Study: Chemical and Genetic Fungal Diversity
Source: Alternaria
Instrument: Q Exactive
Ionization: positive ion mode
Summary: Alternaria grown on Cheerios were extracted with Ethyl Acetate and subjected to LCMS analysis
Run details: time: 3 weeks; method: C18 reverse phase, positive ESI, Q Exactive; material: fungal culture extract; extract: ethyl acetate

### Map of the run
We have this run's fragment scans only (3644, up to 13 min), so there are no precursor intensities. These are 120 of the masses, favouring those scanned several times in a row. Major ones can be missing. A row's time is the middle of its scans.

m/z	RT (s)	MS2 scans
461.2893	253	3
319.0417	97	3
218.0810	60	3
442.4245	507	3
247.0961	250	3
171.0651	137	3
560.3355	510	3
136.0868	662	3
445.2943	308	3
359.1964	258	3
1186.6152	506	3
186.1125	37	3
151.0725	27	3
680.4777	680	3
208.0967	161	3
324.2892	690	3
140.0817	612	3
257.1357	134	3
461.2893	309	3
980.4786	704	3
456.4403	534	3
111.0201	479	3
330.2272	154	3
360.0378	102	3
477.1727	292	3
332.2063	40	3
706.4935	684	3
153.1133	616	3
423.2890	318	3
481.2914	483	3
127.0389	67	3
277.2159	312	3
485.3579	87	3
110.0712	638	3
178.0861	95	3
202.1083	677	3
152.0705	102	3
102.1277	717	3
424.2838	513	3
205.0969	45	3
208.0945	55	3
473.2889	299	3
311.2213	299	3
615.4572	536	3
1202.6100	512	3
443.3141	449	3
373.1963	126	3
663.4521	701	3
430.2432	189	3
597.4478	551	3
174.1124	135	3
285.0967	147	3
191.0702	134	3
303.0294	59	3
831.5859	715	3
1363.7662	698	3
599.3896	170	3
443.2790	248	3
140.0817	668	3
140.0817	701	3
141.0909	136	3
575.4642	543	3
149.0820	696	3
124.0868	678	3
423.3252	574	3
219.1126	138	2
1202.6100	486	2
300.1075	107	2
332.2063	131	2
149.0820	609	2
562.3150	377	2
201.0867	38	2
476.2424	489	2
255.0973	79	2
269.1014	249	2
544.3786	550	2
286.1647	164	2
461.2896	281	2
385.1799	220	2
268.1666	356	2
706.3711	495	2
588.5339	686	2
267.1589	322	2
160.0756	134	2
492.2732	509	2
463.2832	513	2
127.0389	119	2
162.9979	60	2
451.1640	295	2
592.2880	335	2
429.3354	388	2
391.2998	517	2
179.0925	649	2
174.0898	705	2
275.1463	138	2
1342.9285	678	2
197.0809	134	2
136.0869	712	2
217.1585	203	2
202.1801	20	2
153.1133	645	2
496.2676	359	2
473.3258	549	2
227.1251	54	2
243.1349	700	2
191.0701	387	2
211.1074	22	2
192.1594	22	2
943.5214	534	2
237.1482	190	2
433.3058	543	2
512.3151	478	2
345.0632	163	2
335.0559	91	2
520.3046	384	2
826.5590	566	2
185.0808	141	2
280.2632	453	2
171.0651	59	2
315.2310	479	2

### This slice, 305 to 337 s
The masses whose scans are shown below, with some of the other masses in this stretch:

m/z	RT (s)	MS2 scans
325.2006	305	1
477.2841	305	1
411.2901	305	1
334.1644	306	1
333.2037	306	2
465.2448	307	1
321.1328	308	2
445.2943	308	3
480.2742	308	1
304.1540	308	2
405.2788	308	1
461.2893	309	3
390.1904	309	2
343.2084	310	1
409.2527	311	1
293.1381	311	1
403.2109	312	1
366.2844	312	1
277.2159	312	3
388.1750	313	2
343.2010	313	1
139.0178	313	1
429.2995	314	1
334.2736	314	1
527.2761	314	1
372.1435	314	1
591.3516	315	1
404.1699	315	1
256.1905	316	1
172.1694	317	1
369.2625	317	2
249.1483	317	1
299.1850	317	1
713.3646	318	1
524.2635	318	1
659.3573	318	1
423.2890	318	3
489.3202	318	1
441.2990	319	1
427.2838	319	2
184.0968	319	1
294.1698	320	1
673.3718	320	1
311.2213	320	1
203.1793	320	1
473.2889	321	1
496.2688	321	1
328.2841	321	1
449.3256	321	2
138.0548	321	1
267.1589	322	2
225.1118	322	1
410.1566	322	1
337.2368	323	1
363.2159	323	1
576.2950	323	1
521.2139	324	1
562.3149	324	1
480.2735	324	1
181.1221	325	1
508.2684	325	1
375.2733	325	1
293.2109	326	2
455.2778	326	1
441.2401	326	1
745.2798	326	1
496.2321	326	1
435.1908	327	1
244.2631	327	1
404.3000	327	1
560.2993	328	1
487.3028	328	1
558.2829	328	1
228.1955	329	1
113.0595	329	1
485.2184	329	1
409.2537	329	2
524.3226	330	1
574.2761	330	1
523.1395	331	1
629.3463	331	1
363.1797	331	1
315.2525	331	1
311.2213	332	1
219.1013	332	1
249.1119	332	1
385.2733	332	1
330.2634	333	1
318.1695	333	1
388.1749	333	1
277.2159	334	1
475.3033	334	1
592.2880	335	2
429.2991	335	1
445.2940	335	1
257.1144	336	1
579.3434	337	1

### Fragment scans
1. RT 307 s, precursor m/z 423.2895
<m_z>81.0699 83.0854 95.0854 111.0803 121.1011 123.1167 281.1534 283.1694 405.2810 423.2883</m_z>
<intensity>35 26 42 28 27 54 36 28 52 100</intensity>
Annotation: Ion formula probably C28H39O3+.
Peak formulas, by exact mass:
- 423.2883: C28H39O3+ (precursor)
- 283.1694: C19H23O2+
- 281.1534: C19H21O2+
- 123.1167: C9H15+
- 111.0803: C7H11O+
- 95.0854: C7H11+
- 83.0854: C6H11+
- 81.0699: C6H9+

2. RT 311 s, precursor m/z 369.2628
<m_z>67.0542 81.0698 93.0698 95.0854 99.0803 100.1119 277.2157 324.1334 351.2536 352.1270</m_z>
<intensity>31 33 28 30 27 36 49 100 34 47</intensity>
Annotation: Ion formula probably C21H37O5+.
Peak formulas, by exact mass:
- 351.2536: C21H35O4+
- 277.2157: C18H29O2+
- 99.0803: C6H11O+
- 95.0854: C7H11+
- 93.0698: C7H9+
- 81.0698: C6H9+
- 67.0542: C5H7+

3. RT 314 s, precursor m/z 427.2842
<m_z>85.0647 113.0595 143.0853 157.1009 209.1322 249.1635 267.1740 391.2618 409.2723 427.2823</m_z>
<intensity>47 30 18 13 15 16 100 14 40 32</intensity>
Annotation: Ion formula C27H39O4+; adduct and structure open. Class: Steroids and steroid derivatives.
Peak formulas, by exact mass:
- 427.2823: C27H39O4+ (precursor)
- 409.2723: C27H37O3+
- 391.2618: C27H35O2+
- 267.1740: C19H23O+
- 249.1635: C19H21+
- 209.1322: C16H17+
- 157.1009: C12H13+
- 143.0853: C11H11+
- 113.0595: C6H9O2+
- 85.0647: C5H9O+

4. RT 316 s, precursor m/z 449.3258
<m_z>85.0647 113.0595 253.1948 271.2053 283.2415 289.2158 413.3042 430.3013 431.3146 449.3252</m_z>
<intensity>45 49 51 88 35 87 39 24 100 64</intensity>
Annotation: Ion formula C27H45O5+; adduct and structure open. Class: Steroids and steroid derivatives.
Peak formulas, by exact mass:
- 449.3252: C27H45O5+ (precursor)
- 431.3146: C27H43O4+
- 413.3042: C27H41O3+
- 289.2158: C19H29O2+
- 283.2415: C21H31+
- 271.2053: C19H27O+
- 113.0595: C6H9O2+
- 85.0647: C5H9O+

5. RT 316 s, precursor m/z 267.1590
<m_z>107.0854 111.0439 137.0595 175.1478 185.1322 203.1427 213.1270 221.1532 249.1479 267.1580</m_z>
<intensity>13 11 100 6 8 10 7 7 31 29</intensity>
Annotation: Ion formula C15H23O4+; adduct and structure open.
Peak formulas, by exact mass:
- 267.1580: C15H23O4+ (precursor)
- 249.1479: C15H21O3+
- 221.1532: C14H21O2+
- 213.1270: C15H17O+
- 203.1427: C14H19O+
- 185.1322: C14H17+
- 175.1478: C13H19+
- 137.0595: C8H9O2+
- 111.0439: C6H7O2+
- 107.0854: C8H11+

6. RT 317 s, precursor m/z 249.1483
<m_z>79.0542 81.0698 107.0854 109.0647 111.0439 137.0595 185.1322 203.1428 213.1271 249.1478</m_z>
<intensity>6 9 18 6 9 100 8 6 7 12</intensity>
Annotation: Ion formula C15H21O3+; adduct and structure open.
Peak formulas, by exact mass:
- 249.1478: C15H21O3+ (precursor)
- 213.1271: C15H17O+
- 203.1428: C14H19O+
- 185.1322: C14H17+
- 137.0595: C8H9O2+
- 111.0439: C6H7O2+
- 109.0647: C7H9O+
- 107.0854: C8H11+
- 81.0698: C6H9+
- 79.0542: C6H7+

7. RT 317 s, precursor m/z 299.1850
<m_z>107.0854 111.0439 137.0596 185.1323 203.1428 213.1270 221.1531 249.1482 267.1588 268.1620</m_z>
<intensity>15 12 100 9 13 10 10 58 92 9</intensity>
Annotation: C16H27O5+; most likely C16H26O5 as [M+H]+. No structure assigned.
Chance of each structure for C16H26O5 [M+H]+:
- 9-(2-methoxy-3,4-dimethyl-5-oxofuran-2-yl)nonanoic acid, COC1(CCCCCCCCC(=O)O)OC(=O)C(C)=C1C (in silico): 0.13
- other: 0.87
Peak formulas, by exact mass:
- 267.1588: C15H23O4+
- 249.1482: C15H21O3+
- 221.1531: C14H21O2+
- 213.1270: C15H17O+
- 203.1428: C14H19O+
- 185.1323: C14H17+
- 137.0596: C8H9O2+
- 111.0439: C6H7O2+
- 107.0854: C8H11+

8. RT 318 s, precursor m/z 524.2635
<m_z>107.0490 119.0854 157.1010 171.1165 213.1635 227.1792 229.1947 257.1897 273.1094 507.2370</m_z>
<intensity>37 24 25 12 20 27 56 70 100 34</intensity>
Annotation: Neutral losses: NH3 to 507.2370. Fragments with one fitting formula: 171.1165 C13H15+, 157.1010 C12H13+, 119.0854 C9H11+, 107.0490 C7H7O+. Formula: undetermined. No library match.

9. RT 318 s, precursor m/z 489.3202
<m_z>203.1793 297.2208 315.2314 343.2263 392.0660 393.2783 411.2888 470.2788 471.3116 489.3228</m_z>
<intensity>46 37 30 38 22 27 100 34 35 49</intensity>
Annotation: Ion formula C29H45O6+; adduct and structure open.
Peak formulas, by exact mass:
- 489.3228: C29H45O6+ (precursor)
- 471.3116: C29H43O5+
- 411.2888: C27H39O3+
- 393.2783: C27H37O2+
- 343.2263: C22H31O3+
- 315.2314: C21H31O2+
- 297.2208: C21H29O+
- 203.1793: C15H23+

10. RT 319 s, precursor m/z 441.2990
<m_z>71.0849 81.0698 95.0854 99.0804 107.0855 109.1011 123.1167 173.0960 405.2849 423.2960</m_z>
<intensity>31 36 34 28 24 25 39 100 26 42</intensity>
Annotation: Ion formula C28H41O4+; adduct and structure open.
Peak formulas, by exact mass:
- 173.0960: C12H13O+
- 123.1167: C9H15+
- 109.1011: C8H13+
- 107.0855: C8H11+
- 99.0804: C6H11O+
- 95.0854: C7H11+
- 81.0698: C6H9+
- 71.0849: C5H11+

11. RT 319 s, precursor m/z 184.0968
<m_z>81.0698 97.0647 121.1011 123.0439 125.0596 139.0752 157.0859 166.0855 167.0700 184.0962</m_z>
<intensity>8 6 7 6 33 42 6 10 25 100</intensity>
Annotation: Ion formula C9H14NO3+; adduct and structure open.
Peak formulas, by exact mass:
- 184.0962: C9H14NO3+ (precursor)
- 167.0700: C9H11O3+
- 166.0855: C9H12NO2+
- 157.0859: C8H13O3+
- 139.0752: C8H11O2+
- 125.0596: C7H9O2+
- 123.0439: C7H7O2+
- 97.0647: C6H9O+
- 81.0698: C6H9+

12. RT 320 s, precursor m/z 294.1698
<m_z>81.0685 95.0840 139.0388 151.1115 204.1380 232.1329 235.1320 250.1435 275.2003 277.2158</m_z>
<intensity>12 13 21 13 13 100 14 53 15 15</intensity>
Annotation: Ion formula C16H24NO4+; adduct and structure open.
Peak formulas, by exact mass:
- 250.1435: C14H20NO3+
- 235.1320: C14H19O3+
- 232.1329: C14H18NO2+
- 204.1380: C13H18NO+
- 151.1115: C10H15O+
- 139.0388: C7H7O3+

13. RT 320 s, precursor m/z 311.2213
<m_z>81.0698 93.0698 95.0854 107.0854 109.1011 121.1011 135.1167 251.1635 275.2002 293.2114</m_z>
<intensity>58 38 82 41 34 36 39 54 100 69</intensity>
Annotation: Ion formula C18H31O4+; adduct and structure open.
Peak formulas, by exact mass:
- 293.2114: C18H29O3+
- 275.2002: C18H27O2+
- 251.1635: C15H23O3+
- 135.1167: C10H15+
- 109.1011: C8H13+
- 107.0854: C8H11+
- 95.0854: C7H11+
- 93.0698: C7H9+
- 81.0698: C6H9+

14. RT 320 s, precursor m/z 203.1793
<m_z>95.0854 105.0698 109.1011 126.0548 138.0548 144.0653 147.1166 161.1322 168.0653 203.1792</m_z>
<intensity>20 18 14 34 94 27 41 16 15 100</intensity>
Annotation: Ion formula C15H23+; adduct and structure open.

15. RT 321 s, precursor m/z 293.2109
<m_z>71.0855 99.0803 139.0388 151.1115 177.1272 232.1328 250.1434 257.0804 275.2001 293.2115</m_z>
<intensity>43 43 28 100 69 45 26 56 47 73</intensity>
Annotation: Ion formula C18H29O3+; adduct and structure open.
Peak formulas, by exact mass:
- 293.2115: C18H29O3+ (precursor)
- 275.2001: C18H27O2+
- 177.1272: C12H17O+
- 151.1115: C10H15O+
- 139.0388: C7H7O3+
- 99.0803: C6H11O+
- 71.0855: C5H11+

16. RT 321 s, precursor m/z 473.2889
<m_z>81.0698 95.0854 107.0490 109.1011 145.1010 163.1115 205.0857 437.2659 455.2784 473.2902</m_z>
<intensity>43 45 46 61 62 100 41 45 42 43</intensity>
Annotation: Ion formula probably C28H41O6+.
Peak formulas, by exact mass:
- 473.2902: C28H41O6+ (precursor)
- 455.2784: C28H39O5+
- 205.0857: C12H13O3+
- 163.1115: C11H15O+
- 145.1010: C11H13+
- 109.1011: C8H13+
- 107.0490: C7H7O+
- 95.0854: C7H11+
- 81.0698: C6H9+

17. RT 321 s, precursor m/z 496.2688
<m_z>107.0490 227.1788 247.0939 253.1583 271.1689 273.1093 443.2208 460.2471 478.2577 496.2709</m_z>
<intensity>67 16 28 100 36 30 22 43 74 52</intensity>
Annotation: C29H38NO6+; most likely C29H37NO6 as [M+H]+. No structure assigned.
Peak formulas, by exact mass:
- 496.2709: C29H38NO6+ (precursor)
- 478.2577: C29H36NO5+
- 460.2471: C29H34NO4+
- 443.2208: C29H31O4+
- 271.1689: C18H23O2+
- 253.1583: C18H21O+
- 227.1788: C17H23+
- 107.0490: C7H7O+

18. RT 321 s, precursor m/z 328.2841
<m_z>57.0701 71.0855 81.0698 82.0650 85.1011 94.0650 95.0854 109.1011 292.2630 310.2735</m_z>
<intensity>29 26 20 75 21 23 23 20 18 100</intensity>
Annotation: C19H38NO3+; most likely C19H37NO3 as [M+H]+. No structure assigned.
Peak formulas, by exact mass:
- 310.2735: C19H36NO2+
- 292.2630: C19H34NO+
- 109.1011: C8H13+
- 95.0854: C7H11+
- 94.0650: C6H8N+
- 85.1011: C6H13+
- 82.0650: C5H8N+
- 81.0698: C6H9+
- 71.0855: C5H11+
- 57.0701: C4H9+

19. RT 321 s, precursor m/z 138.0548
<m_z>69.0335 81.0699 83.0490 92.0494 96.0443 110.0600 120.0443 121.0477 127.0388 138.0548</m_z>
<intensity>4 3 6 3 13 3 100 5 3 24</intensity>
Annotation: Ion formula C7H8NO2+; adduct and structure open.
Peak formulas, by exact mass:
- 138.0548: C7H8NO2+ (precursor)
- 120.0443: C7H6NO+
- 96.0443: C5H6NO+
- 83.0490: C5H7O+
- 69.0335: C4H5O+

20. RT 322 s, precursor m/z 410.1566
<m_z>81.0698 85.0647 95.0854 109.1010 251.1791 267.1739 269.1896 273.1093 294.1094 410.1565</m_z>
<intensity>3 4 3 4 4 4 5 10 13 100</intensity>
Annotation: C21H25NNaO6+; most likely C21H25NO6 as [M+Na]+. No structure assigned.
Peak formulas, by exact mass:
- 410.1565: C21H25NNaO6+ (precursor)
- 294.1094: C16H17NNaO3+
- 273.1093: C14H18NaO4+
- 269.1896: C19H25O+
- 267.1739: C19H23O+
- 251.1791: C19H23+
- 109.1010: C8H13+
- 95.0854: C7H11+
- 85.0647: C5H9O+
- 81.0698: C6H9+

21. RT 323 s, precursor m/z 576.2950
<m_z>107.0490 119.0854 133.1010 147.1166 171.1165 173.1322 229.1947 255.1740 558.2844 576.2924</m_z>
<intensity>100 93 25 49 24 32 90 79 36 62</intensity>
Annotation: Neutral losses: H2O to 558.2844. Formula candidates: C34H42NO7+, score 0.88. If C34H42NO7+: fragments: 558.2844 C34H40NO6+, 255.1740 C18H23O+, 229.1947 C17H25+, 173.1322 C13H17+, 171.1165 C13H15+, 147.1166 C11H15+, 133.1010 C10H13+, 119.0854 C9H11+, 107.0490 C7H7O+. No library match.

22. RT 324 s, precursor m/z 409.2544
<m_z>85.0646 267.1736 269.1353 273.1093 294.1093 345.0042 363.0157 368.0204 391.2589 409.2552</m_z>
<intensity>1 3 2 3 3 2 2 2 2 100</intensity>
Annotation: Ion formula probably C21H38NaO6+. This ion alone may not settle the call.
Peak formulas, by exact mass:
- 409.2552: C21H38NaO6+ (precursor)
- 269.1353: C12H22NaO5+
- 267.1736: C19H23O+
- 85.0646: C5H9O+

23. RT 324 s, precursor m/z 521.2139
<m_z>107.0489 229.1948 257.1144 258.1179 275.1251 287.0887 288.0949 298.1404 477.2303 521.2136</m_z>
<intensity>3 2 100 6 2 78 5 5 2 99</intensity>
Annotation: C28H34NaO8+; most likely C28H34O8 as [M+Na]+. No structure assigned.
Peak formulas, by exact mass:
- 521.2136: C28H34NaO8+ (precursor)
- 287.0887: C14H16NaO5+
- 257.1144: C14H18NaO3+

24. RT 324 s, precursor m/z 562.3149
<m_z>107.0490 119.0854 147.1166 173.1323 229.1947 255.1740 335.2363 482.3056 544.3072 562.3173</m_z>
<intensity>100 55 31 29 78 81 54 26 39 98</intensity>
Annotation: Ion formula probably C34H44NO6+.
Peak formulas, by exact mass:
- 562.3173: C34H44NO6+ (precursor)
- 482.3056: C33H40NO2+
- 335.2363: C24H31O+
- 255.1740: C18H23O+
- 229.1947: C17H25+
- 173.1323: C13H17+
- 147.1166: C11H15+
- 119.0854: C9H11+
- 107.0490: C7H7O+

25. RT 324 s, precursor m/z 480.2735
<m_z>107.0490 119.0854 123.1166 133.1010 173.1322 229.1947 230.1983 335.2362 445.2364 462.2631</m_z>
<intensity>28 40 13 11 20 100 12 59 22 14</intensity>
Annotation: Ion formula C29H38NO5+; adduct and structure open.
Peak formulas, by exact mass:
- 462.2631: C29H36NO4+
- 445.2364: C29H33O4+
- 335.2362: C24H31O+
- 229.1947: C17H25+
- 173.1322: C13H17+
- 133.1010: C10H13+
- 123.1166: C9H15+
- 119.0854: C9H11+
- 107.0490: C7H7O+

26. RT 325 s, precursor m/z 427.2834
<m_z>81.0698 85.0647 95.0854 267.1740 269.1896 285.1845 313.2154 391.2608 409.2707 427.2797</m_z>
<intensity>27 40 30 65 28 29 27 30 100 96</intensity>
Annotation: Fragments with one fitting formula: 95.0854 C7H11+, 85.0647 C5H9O+, 81.0698 C6H9+. Formula: undetermined. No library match.

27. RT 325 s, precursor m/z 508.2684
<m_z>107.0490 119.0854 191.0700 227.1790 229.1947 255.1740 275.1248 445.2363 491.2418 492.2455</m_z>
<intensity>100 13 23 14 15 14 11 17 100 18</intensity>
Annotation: Ion formula C30H38NO6+; adduct and structure open.
Peak formulas, by exact mass:
- 491.2418: C30H35O6+
- 445.2363: C29H33O4+
- 255.1740: C18H23O+
- 229.1947: C17H25+
- 227.1790: C17H23+
- 191.0700: C11H11O3+
- 119.0854: C9H11+
- 107.0490: C7H7O+

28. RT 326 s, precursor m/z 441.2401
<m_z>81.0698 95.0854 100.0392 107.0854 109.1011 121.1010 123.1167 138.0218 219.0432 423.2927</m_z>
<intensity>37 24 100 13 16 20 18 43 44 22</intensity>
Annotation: Fragments with one fitting formula: 123.1167 C9H15+, 109.1011 C8H13+, 107.0854 C8H11+, 100.0392 C4H6NO2+, 95.0854 C7H11+, 81.0698 C6H9+. Formula: undetermined. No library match.

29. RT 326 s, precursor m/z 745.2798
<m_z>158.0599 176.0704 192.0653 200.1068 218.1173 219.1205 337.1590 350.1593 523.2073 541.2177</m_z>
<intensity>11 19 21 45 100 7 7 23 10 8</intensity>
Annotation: Formula candidates: C36H45N2O15+, score 0.10. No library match.

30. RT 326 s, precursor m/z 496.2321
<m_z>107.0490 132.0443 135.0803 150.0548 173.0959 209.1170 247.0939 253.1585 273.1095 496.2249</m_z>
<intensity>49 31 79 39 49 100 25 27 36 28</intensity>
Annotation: C28H34NO7+; most likely C28H33NO7 as [M+H]+. No structure assigned. Class: Benzene and substituted derivatives.
Chance of each structure for C28H33NO7 [M+H]+:
- CC(C)(c1ccc(OCC(O)CO)cc1)c1ccc(OCC(O)CNc2ccccc2C(=O)O)cc1 (in silico): 0.22
- other: 0.78
Peak formulas, by exact mass:
- 253.1585: C18H21O+
- 209.1170: C12H17O3+
- 173.0959: C12H13O+
- 150.0548: C8H8NO2+
- 135.0803: C9H11O+
- 132.0443: C8H6NO+
- 107.0490: C7H7O+

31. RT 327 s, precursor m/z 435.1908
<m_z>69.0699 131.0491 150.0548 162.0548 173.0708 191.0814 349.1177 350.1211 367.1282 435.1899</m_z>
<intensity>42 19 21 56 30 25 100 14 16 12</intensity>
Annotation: Ion formula C25H27N2O5+; adduct and structure open. Class: Carboxylic acids and derivatives.
Peak formulas, by exact mass:
- 435.1899: C25H27N2O5+ (precursor)
- 367.1282: C20H19N2O5+
- 349.1177: C20H17N2O4+
- 191.0814: C10H11N2O2+
- 173.0708: C10H9N2O+
- 162.0548: C9H8NO2+
- 150.0548: C8H8NO2+
- 131.0491: C9H7O+
- 69.0699: C5H9+

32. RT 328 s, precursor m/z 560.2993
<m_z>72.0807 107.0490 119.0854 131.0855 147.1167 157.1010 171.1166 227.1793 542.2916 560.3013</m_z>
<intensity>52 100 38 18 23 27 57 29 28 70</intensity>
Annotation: Ion formula probably C34H42NO6+.
Peak formulas, by exact mass:
- 560.3013: C34H42NO6+ (precursor)
- 227.1793: C17H23+
- 171.1166: C13H15+
- 157.1010: C12H13+
- 147.1167: C11H15+
- 131.0855: C10H11+
- 119.0854: C9H11+
- 107.0490: C7H7O+
- 72.0807: C4H10N+

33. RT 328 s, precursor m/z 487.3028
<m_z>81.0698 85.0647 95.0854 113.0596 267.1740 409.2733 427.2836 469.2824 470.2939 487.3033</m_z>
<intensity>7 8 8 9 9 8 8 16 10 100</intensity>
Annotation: Ion formula probably C27H44NaO6+.
Peak formulas, by exact mass:
- 487.3033: C27H44NaO6+ (precursor)
- 427.2836: C27H39O4+
- 409.2733: C27H37O3+
- 267.1740: C19H23O+
- 113.0596: C6H9O2+
- 95.0854: C7H11+
- 85.0647: C5H9O+
- 81.0698: C6H9+

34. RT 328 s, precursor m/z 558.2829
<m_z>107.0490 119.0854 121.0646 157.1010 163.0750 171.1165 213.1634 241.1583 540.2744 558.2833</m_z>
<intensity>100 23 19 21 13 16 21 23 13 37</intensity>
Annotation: Formula candidates: C34H40NO6+, score 0.51; C26H44N3O8S+, score 0.08. If C34H40NO6+: fragment formulas: 540.2744 C34H38NO5+, 241.1583 C17H21O+, 213.1634 C16H21+, 171.1165 C13H15+, 163.0750 C10H11O2+, 157.1010 C12H13+, 121.0646 C8H9O+, 119.0854 C9H11+, 107.0490 C7H7O+. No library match.

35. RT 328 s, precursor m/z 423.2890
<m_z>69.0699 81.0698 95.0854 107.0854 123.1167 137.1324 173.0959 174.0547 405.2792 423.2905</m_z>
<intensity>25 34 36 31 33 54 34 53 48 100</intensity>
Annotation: Ion formula probably C28H39O3+.
Peak formulas, by exact mass:
- 423.2905: C28H39O3+ (precursor)
- 405.2792: C28H37O2+
- 173.0959: C12H13O+
- 137.1324: C10H17+
- 123.1167: C9H15+
- 107.0854: C8H11+
- 95.0854: C7H11+
- 81.0698: C6H9+
- 69.0699: C5H9+

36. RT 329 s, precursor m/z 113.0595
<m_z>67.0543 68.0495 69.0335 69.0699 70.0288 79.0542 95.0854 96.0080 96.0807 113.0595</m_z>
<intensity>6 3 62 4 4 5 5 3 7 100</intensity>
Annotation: [M+H-H2O]+ of C6H10O3; best candidate, uncertain: (Hydroxyethyl)methacrylate, C=C(C)C(=O)OCCO.
Chance of each structure for C6H10O3 [M+H-H2O]+:
- (Hydroxyethyl)methacrylate, C=C(C)C(=O)OCCO: 0.67
- other: 0.33
Peak formulas, by exact mass:
- 113.0595: C6H9O2+ (precursor)
- 69.0699: C5H9+
- 69.0335: C4H5O+
- 67.0543: C5H7+

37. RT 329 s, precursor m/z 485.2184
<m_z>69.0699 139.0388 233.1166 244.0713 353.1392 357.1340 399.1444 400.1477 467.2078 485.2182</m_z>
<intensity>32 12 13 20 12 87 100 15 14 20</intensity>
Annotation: C28H29N4O4+; most likely C28H28N4O4 as [M+H]+. No structure assigned.
Chance of each structure for C28H28N4O4 [M+H]+:
- 5-N-Acetyl-15b-hydroxyardeemin, C=CC(C)(C)C12CC3(O)c4nc5ccccc5c(=O)n4C(C)C(=O)N3C1N(C(C)=O)c1ccccc12: 0.49
- 5-N-acetyl-16alpha-hydroxyardeemin, C=CC(C)(C)C12c3ccccc3N(C(C)=O)C1N1C(=O)C(C)n3c(nc4ccccc4c3=O)C1C2O: 0.14
- other: 0.37
Peak formulas, by exact mass:
- 485.2182: C28H29N4O4+ (precursor)
- 467.2078: C28H27N4O3+
- 399.1444: C23H19N4O3+
- 357.1340: C21H17N4O2+
- 353.1392: C22H17N4O+
- 244.0713: C12H10N3O3+
- 233.1166: C14H17O3+
- 139.0388: C7H7O3+
- 69.0699: C5H9+

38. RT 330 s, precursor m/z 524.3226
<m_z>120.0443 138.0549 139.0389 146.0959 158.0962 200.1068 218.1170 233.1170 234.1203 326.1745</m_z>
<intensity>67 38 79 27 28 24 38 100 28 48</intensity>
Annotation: Fragments with one fitting formula: 158.0962 C11H12N+, 146.0959 C10H12N+, 139.0389 C7H7O3+, 138.0549 C7H8NO2+. Formula: undetermined. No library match.

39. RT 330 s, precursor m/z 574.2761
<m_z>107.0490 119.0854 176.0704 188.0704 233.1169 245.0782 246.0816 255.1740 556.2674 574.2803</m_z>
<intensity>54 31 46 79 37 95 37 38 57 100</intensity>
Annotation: Fragments with one fitting formula: 119.0854 C9H11+, 107.0490 C7H7O+. Formula candidates: C32H41NNaO7+, score 0.45; C30H44N3O4S2+, score 0.21. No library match.

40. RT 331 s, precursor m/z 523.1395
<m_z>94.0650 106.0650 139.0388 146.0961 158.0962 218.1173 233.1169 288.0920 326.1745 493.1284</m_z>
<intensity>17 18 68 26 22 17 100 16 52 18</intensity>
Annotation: Neutral losses: CH2O to 493.1284. Fragments with one fitting formula: 158.0962 C11H12N+, 146.0961 C10H12N+, 139.0388 C7H7O3+, 106.0650 C7H8N+, 94.0650 C6H8N+. Formula: undetermined. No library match.

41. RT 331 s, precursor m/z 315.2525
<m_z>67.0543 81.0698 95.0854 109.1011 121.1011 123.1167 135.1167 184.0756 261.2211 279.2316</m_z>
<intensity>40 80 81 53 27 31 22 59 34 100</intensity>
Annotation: [M+H]+ of C18H34O4. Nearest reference: FA 18:1;O2; the fit is partial.
Peak formulas, by exact mass:
- 279.2316: C18H31O2+
- 261.2211: C18H29O+
- 135.1167: C10H15+
- 123.1167: C9H15+
- 109.1011: C8H13+
- 95.0854: C7H11+
- 81.0698: C6H9+
- 67.0543: C5H7+

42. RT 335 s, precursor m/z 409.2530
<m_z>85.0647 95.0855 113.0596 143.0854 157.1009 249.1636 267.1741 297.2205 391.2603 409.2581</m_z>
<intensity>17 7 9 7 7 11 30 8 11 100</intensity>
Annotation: Fragments with one fitting formula: 157.1009 C12H13+, 143.0854 C11H11+, 113.0596 C6H9O2+, 95.0855 C7H11+, 85.0647 C5H9O+. Formula: undetermined. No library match.

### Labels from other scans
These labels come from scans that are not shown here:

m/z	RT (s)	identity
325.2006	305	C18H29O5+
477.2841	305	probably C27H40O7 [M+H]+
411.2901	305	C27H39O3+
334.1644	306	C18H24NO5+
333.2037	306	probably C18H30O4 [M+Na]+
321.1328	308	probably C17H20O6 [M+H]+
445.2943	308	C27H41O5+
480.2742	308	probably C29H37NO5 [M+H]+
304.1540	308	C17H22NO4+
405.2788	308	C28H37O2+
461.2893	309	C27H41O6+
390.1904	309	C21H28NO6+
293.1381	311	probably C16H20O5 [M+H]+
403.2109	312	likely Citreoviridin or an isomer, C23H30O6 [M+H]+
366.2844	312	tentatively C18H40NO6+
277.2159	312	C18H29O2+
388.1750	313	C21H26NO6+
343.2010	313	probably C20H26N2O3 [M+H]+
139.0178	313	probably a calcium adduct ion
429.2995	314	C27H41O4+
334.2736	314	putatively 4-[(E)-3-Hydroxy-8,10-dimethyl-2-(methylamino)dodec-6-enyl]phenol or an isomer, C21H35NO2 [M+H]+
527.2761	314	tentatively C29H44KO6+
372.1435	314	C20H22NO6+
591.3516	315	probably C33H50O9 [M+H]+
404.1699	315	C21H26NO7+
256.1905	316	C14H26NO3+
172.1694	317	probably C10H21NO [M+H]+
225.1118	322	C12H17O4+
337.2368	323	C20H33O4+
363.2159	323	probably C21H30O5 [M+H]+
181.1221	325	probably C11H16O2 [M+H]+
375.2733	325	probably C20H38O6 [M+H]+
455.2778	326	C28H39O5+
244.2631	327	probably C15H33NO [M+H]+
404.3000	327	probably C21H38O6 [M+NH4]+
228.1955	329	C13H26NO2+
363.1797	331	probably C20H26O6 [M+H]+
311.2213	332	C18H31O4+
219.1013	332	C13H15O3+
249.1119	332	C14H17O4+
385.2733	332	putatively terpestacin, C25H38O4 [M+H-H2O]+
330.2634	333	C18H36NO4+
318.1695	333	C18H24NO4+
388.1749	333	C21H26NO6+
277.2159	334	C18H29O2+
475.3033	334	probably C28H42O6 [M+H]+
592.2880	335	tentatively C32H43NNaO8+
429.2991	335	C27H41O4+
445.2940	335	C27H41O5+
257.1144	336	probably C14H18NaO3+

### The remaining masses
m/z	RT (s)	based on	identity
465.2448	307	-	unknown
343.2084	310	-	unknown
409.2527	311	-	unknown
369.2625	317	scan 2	tentatively C21H37O5+
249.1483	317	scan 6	C15H21O3+
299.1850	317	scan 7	probably C16H26O5 [M+H]+
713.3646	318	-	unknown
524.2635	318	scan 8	unknown
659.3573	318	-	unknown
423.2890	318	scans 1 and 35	tentatively C28H39O3+
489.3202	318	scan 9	C29H45O6+
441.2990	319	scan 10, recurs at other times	C28H41O4+ (perhaps background, or a peak's tail)
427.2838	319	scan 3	C27H39O4+
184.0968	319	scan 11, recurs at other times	C9H14NO3+ (perhaps background, or a peak's tail)
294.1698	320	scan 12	C16H24NO4+
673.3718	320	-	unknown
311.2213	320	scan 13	C18H31O4+
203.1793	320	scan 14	probably C15H23+
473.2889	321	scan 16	tentatively C28H41O6+
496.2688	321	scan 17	probably C29H37NO6 [M+H]+
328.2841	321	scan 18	probably C19H37NO3 [M+H]+
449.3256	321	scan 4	C27H45O5+
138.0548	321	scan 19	C7H8NO2+
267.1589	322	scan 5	C15H23O4+
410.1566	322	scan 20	probably C21H25NO6 [M+Na]+
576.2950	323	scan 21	unknown
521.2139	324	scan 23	probably C28H34O8 [M+Na]+
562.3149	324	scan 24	tentatively C34H44NO6+
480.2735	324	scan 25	C29H38NO5+
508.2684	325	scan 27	C30H38NO6+
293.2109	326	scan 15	C18H29O3+
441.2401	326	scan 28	unknown
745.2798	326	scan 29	unknown
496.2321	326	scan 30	probably C28H33NO7 [M+H]+
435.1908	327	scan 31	C25H27N2O5+
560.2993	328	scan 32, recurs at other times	tentatively C34H42NO6+ (perhaps background, or a peak's tail)
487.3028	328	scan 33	tentatively C27H44NaO6+
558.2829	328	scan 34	unknown
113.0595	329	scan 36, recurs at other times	tentatively (Hydroxyethyl)methacrylate, C6H10O3 [M+H-H2O]+, usually a lab contaminant (perhaps background, or a peak's tail)
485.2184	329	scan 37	probably C28H28N4O4 [M+H]+
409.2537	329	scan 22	tentatively C21H38NaO6+
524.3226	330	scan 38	unknown
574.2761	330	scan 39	unknown
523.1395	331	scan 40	unknown
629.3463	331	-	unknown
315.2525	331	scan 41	tentatively FA 18:1;O2 or an isomer, C18H34O4 [M+H]+
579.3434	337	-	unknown